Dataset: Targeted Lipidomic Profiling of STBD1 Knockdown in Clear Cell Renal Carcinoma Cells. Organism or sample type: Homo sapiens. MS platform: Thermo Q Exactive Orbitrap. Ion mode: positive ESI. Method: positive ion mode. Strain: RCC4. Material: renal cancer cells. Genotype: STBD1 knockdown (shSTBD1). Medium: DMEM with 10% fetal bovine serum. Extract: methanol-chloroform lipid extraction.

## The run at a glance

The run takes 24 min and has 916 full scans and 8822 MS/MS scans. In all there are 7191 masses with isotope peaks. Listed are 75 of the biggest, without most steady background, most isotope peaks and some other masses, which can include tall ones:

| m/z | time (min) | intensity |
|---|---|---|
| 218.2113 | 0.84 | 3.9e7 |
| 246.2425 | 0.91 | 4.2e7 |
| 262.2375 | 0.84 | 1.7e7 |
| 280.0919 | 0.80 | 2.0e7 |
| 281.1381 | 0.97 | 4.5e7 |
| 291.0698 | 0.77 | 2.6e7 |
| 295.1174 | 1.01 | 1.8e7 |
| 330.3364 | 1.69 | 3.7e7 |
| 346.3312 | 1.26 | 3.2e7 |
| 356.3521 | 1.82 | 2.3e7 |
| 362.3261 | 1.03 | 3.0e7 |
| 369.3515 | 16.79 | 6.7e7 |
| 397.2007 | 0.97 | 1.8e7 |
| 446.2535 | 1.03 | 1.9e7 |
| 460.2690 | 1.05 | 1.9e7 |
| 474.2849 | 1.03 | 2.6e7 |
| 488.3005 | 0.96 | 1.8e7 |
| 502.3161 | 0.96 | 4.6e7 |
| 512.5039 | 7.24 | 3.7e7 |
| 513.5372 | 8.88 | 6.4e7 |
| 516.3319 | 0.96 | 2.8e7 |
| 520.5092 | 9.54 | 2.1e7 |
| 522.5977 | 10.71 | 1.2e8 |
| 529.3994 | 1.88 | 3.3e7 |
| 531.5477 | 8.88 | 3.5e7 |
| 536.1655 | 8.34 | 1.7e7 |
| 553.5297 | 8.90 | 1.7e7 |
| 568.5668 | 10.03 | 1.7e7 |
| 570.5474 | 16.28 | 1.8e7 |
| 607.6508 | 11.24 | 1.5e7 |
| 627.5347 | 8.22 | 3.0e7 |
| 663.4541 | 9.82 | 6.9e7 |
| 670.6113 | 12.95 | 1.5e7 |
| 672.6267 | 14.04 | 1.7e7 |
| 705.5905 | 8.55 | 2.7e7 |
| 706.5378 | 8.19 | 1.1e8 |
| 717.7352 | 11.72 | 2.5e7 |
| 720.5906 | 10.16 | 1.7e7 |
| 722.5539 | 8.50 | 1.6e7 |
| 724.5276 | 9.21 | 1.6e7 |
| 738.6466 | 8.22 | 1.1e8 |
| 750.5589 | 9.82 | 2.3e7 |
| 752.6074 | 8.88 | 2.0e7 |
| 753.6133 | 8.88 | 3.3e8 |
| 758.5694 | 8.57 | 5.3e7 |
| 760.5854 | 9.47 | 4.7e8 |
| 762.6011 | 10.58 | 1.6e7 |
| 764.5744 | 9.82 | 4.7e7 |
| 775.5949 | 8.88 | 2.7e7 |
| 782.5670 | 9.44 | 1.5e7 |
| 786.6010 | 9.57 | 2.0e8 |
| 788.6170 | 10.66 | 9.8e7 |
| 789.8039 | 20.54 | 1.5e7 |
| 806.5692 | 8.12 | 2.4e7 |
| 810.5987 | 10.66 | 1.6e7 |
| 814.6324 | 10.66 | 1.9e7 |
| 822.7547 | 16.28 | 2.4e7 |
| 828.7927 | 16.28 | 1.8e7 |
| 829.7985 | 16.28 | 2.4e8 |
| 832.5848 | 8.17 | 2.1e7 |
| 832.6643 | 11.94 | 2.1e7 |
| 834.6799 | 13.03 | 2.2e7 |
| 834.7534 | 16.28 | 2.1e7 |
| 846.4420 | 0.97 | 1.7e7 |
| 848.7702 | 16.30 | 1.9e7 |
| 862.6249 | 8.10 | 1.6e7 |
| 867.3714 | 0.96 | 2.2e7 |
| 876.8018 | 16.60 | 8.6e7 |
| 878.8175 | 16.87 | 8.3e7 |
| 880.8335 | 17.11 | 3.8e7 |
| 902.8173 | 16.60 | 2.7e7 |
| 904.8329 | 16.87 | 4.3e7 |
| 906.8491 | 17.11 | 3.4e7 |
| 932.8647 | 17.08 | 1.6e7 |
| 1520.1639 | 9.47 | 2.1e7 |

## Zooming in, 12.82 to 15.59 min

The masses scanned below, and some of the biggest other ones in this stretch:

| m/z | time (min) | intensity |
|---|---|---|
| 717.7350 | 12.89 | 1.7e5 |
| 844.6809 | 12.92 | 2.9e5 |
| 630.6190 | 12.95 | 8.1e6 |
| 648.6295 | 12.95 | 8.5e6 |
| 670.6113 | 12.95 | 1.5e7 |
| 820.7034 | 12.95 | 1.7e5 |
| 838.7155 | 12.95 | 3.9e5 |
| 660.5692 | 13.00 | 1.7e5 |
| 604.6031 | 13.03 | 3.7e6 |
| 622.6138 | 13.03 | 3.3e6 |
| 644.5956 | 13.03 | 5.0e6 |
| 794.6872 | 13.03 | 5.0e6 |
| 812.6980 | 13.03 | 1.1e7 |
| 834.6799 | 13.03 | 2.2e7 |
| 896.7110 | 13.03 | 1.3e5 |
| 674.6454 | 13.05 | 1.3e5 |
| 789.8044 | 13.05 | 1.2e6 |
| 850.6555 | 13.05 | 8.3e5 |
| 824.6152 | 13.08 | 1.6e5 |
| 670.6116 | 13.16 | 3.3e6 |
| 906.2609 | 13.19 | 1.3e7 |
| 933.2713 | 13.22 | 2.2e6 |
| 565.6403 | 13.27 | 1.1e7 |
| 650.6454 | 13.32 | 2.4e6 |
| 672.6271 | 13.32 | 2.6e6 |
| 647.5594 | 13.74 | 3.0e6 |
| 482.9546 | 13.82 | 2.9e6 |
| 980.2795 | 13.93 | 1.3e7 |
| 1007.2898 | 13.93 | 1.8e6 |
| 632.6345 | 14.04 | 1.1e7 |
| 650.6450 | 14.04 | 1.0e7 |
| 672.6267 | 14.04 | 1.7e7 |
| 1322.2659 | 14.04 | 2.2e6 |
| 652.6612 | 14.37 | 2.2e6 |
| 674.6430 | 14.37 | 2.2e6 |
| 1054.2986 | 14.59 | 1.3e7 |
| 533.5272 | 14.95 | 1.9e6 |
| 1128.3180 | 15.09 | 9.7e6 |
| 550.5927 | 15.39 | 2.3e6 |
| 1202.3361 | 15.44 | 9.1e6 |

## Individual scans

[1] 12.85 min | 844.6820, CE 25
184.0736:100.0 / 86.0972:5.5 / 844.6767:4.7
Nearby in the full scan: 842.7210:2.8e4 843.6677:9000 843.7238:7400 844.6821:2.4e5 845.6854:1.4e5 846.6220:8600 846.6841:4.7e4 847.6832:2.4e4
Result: C48H95NO8P+; most likely C48H94NO8P as [M+H]+. No structure assigned. Class: Glycerophospholipids.
Peak assignments:
86.0972 = C5H12N+
184.0736 = C5H15NO4P+
844.6767 = precursor

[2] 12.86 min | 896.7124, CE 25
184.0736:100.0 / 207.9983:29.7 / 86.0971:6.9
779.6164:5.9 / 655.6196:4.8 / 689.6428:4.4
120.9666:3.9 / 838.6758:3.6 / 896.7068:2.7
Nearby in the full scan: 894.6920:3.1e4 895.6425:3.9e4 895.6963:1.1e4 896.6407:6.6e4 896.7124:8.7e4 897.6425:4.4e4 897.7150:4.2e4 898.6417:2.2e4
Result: Fragments are those of a phosphatidylcholine. Mass fits PC 44:3, C52H98NO8P, as [M+H]+.
Peak assignments:
86.0971 = C5H12N+
184.0736 = C5H15NO4P+
655.6196 = C41H84O3P+
779.6164 = C50H84O4P+
896.7068 = precursor

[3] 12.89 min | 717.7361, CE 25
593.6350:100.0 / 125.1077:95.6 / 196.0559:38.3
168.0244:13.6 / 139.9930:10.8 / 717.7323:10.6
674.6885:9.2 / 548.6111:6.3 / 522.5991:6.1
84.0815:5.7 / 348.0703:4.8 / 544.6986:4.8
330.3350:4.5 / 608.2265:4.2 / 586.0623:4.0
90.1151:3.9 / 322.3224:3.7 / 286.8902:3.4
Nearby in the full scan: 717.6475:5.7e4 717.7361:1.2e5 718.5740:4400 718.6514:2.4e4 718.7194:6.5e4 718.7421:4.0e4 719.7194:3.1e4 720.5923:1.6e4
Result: By mass alone: 125.1077 C7H13N2+, 84.0815 C5H10N+. Formula: undetermined. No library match.

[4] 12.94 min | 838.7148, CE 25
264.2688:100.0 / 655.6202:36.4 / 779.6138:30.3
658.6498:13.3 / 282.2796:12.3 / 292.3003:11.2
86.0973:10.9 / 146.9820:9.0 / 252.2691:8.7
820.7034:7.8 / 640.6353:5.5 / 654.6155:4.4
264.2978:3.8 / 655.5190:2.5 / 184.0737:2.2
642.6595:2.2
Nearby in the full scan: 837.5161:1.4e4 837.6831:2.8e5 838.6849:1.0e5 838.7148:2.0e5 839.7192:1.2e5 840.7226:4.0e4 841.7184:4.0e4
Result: The fragments point to hexosylceramide: HexCer 18:1;O2/26:1, C50H95NO8, [M+H]+. Double-bond positions are not determined.
Peak assignments:
252.2691 = C17H34N+
282.2796 = C18H36NO+
292.3003 = C20H38N+

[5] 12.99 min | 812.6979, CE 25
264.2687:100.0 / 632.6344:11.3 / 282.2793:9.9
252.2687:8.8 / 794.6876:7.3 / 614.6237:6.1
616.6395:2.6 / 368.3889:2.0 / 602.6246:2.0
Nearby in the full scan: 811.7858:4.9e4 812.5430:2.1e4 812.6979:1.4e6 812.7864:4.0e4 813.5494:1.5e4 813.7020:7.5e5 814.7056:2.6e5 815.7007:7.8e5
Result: Lipid: HexCer 18:1;O2/24:0 (C48H93NO8, [M+H]+).

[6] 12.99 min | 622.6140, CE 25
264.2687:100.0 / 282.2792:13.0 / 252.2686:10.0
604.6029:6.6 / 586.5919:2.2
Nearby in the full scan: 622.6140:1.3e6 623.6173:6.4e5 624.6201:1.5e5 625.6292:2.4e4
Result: The fragments point to ceramide: Cer 18:1;O2/22:0, C40H79NO3, [M+H]+. Double-bond positions are not determined.

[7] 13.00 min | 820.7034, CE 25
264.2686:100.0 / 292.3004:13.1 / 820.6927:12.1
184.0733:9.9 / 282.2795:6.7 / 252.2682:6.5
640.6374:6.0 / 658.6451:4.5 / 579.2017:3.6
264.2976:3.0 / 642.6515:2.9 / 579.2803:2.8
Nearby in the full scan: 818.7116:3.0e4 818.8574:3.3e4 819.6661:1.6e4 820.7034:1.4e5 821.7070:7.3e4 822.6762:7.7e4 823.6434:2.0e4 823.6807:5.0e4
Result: Elutes with scan 4, and the two masses fit one molecule, C50H95NO8, as [M+H]+ there and [M+H-H2O]+ here. The ion is then C50H94NO7+.

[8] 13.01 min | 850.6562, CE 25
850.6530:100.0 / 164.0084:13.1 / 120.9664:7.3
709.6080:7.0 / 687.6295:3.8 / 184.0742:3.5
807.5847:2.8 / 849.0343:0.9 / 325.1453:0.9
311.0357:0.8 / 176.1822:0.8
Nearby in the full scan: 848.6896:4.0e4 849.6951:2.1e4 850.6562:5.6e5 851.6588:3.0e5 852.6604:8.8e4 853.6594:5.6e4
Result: Appears at about the same time as scan 5, and together they fit one molecule, C48H93NO8, as [M+H]+ there and [M+K]+ here. The ion is then C48H93KNO8+.

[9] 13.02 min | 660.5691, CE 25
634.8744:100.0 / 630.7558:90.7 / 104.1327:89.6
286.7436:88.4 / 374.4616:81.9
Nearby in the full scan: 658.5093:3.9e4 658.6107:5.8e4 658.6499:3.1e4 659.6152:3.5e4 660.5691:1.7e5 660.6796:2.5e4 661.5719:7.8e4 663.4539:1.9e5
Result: Comes out with scan 6, and the two masses fit one molecule, C40H79NO3, as [M+H]+ there and [M+K]+ here. The ion is then C40H79KNO3+.

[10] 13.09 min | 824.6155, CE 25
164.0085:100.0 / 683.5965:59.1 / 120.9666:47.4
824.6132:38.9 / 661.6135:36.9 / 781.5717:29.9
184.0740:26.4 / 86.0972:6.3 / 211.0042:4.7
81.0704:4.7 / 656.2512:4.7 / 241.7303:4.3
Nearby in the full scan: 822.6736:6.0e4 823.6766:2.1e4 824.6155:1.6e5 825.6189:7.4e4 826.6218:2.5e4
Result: Composition C45H88NNaO8P+; not identified further. Class: Glycerophospholipids.
Peak assignments:
81.0704 = C6H9+
86.0972 = C5H12N+
164.0085 = C2H8NNaO4P+
661.6135 = C41H82NaO4+ loss of C4H6NO4P
683.5965 = C43H80NaO4+ loss of C2H8NO4P
824.6132 = precursor

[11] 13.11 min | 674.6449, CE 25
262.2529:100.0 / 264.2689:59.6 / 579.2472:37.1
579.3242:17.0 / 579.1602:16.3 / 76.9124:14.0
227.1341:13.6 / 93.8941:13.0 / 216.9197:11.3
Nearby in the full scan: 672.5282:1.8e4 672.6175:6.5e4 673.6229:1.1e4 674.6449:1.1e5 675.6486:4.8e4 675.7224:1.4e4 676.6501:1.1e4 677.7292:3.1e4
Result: Best ion formula, uncertain: C44H84NO3+.

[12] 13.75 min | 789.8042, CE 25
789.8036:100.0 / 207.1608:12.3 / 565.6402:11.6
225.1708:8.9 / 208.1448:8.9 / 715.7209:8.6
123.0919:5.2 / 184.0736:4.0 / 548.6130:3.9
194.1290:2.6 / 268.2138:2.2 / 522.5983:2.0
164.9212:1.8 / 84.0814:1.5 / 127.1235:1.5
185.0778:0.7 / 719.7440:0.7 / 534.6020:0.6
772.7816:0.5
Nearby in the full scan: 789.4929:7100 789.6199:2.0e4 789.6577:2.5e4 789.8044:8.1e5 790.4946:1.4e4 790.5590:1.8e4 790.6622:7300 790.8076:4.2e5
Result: By mass alone: 127.1235 C7H15N2+, 123.0919 C7H11N2+, 84.0814 C5H10N+. Formula: undetermined. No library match.

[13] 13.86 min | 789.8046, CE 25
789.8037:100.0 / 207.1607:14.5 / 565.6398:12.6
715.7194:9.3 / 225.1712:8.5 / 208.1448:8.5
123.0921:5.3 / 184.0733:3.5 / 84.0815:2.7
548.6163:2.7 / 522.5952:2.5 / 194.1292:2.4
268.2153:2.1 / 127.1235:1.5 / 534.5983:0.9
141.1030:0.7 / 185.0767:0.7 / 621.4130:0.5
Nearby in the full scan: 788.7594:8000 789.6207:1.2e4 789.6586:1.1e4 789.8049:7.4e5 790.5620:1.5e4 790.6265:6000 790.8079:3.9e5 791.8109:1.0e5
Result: By mass alone: 127.1235 C7H15N2+, 123.0921 C7H11N2+, 84.0815 C5H10N+. Formula: undetermined. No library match.

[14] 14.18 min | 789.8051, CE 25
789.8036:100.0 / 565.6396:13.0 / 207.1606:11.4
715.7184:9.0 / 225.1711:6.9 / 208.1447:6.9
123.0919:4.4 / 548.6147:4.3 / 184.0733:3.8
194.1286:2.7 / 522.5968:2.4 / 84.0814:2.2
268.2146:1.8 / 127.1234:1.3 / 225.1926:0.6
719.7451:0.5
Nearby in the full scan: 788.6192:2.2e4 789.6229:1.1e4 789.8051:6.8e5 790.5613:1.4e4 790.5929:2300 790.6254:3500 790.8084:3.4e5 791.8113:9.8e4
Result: By mass alone: 127.1234 C7H15N2+, 123.0919 C7H11N2+, 84.0814 C5H10N+. Formula: undetermined. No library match.

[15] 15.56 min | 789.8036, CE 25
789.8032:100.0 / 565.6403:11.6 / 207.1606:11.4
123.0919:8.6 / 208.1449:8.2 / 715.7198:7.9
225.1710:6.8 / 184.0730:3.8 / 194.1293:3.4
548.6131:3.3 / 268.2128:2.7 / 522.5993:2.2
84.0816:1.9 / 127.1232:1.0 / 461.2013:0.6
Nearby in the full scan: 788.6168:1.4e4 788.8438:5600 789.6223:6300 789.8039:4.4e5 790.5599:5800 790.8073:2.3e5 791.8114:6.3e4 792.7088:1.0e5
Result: By mass alone: 127.1232 C7H15N2+, 123.0919 C7H11N2+, 84.0816 C5H10N+. Formula: undetermined. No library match.

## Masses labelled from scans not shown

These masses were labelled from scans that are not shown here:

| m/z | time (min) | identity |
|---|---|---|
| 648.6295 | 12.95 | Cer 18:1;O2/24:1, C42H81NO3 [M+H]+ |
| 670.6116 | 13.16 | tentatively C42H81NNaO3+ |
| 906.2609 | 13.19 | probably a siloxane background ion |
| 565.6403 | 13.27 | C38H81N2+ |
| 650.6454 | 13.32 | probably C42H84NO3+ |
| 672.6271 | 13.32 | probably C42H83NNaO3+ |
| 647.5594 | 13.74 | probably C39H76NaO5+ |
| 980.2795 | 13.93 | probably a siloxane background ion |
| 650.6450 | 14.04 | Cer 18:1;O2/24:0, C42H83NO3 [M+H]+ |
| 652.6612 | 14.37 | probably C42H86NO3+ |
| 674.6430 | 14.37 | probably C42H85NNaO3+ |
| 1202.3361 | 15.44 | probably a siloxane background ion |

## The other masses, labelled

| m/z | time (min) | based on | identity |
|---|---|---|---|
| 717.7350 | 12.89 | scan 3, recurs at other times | no label (perhaps background, or a peak's tail) |
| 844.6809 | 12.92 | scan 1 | probably C48H94NO8P [M+H]+ |
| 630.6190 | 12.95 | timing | probably [M+H-H2O]+ of the molecule that gives 648.6295 (Cer 18:1;O2/24:1) |
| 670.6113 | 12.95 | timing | probably [M+Na]+ of the molecule that gives 648.6295 (Cer 18:1;O2/24:1) |
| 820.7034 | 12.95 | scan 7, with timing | probably [M+H-H2O]+ of the molecule that gives 838.7155 (HexCer 18:1;O2/26:1) |
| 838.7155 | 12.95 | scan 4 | HexCer 18:1;O2/26:1, C50H95NO8 [M+H]+ |
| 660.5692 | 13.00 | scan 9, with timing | probably [M+K]+ of the molecule that gives 622.6138 (Cer 18:1;O2/22:0) |
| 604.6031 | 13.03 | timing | probably [M+H-H2O]+ of the molecule that gives 622.6138 (Cer 18:1;O2/22:0) |
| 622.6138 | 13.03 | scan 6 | Cer 18:1;O2/22:0, C40H79NO3 [M+H]+ |
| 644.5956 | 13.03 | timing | probably [M+Na]+ of the molecule that gives 622.6138 (Cer 18:1;O2/22:0) |
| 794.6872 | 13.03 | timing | probably [M+H-H2O]+ of the molecule that gives 812.6980 (HexCer 18:1;O2/24:0) |
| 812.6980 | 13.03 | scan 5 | HexCer 18:1;O2/24:0, C48H93NO8 [M+H]+ |
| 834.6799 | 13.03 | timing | probably [M+Na]+ of the molecule that gives 812.6980 (HexCer 18:1;O2/24:0) |
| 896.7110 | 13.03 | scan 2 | PC 44:3, C52H98NO8P [M+H]+ |
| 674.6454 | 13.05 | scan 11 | tentatively C44H84NO3+ |
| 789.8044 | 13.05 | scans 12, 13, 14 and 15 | no label |
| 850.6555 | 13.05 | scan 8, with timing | probably [M+K]+ of the molecule that gives 812.6980 (HexCer 18:1;O2/24:0) |
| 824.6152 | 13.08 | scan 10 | C45H88NNaO8P+ |
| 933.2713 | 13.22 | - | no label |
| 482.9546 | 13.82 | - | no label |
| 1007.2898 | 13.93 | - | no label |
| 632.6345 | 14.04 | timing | probably [M+H-H2O]+ of the molecule that gives 650.6450 (Cer 18:1;O2/24:0) |
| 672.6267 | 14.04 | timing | probably [M+Na]+ of the molecule that gives 650.6450 (Cer 18:1;O2/24:0) |
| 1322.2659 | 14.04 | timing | probably [2M+Na]+ of the molecule that gives 650.6450 (Cer 18:1;O2/24:0) |
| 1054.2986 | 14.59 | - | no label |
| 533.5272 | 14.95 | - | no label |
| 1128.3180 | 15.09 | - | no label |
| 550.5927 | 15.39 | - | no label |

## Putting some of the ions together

- At 12.95 min, 2 masses probably come from one molecule, HexCer 18:1;O2/26:1 (C50H95NO8): 838.7155 [M+H]+ and 820.7034 [M+H-H2O]+.
- At 12.95 min, 3 masses probably come from one molecule, Cer 18:1;O2/24:1 (C42H81NO3): 648.6295 [M+H]+, 670.6113 [M+Na]+ and 630.6190 [M+H-H2O]+.
- At 13.03 min, 4 masses probably come from one molecule, HexCer 18:1;O2/24:0 (C48H93NO8): 812.6980 [M+H]+, 834.6799 [M+Na]+, 850.6555 [M+K]+ and 794.6872 [M+H-H2O]+.
- At 13.03 min, 4 masses probably come from one molecule, Cer 18:1;O2/22:0 (C40H79NO3): 622.6138 [M+H]+, 644.5956 [M+Na]+, 660.5692 [M+K]+ and 604.6031 [M+H-H2O]+.
- At 14.04 min, 4 masses probably come from one molecule, Cer 18:1;O2/24:0 (C42H83NO3): 650.6450 [M+H]+, 672.6267 [M+Na]+, 632.6345 [M+H-H2O]+ and 1322.2659 [2M+Na]+.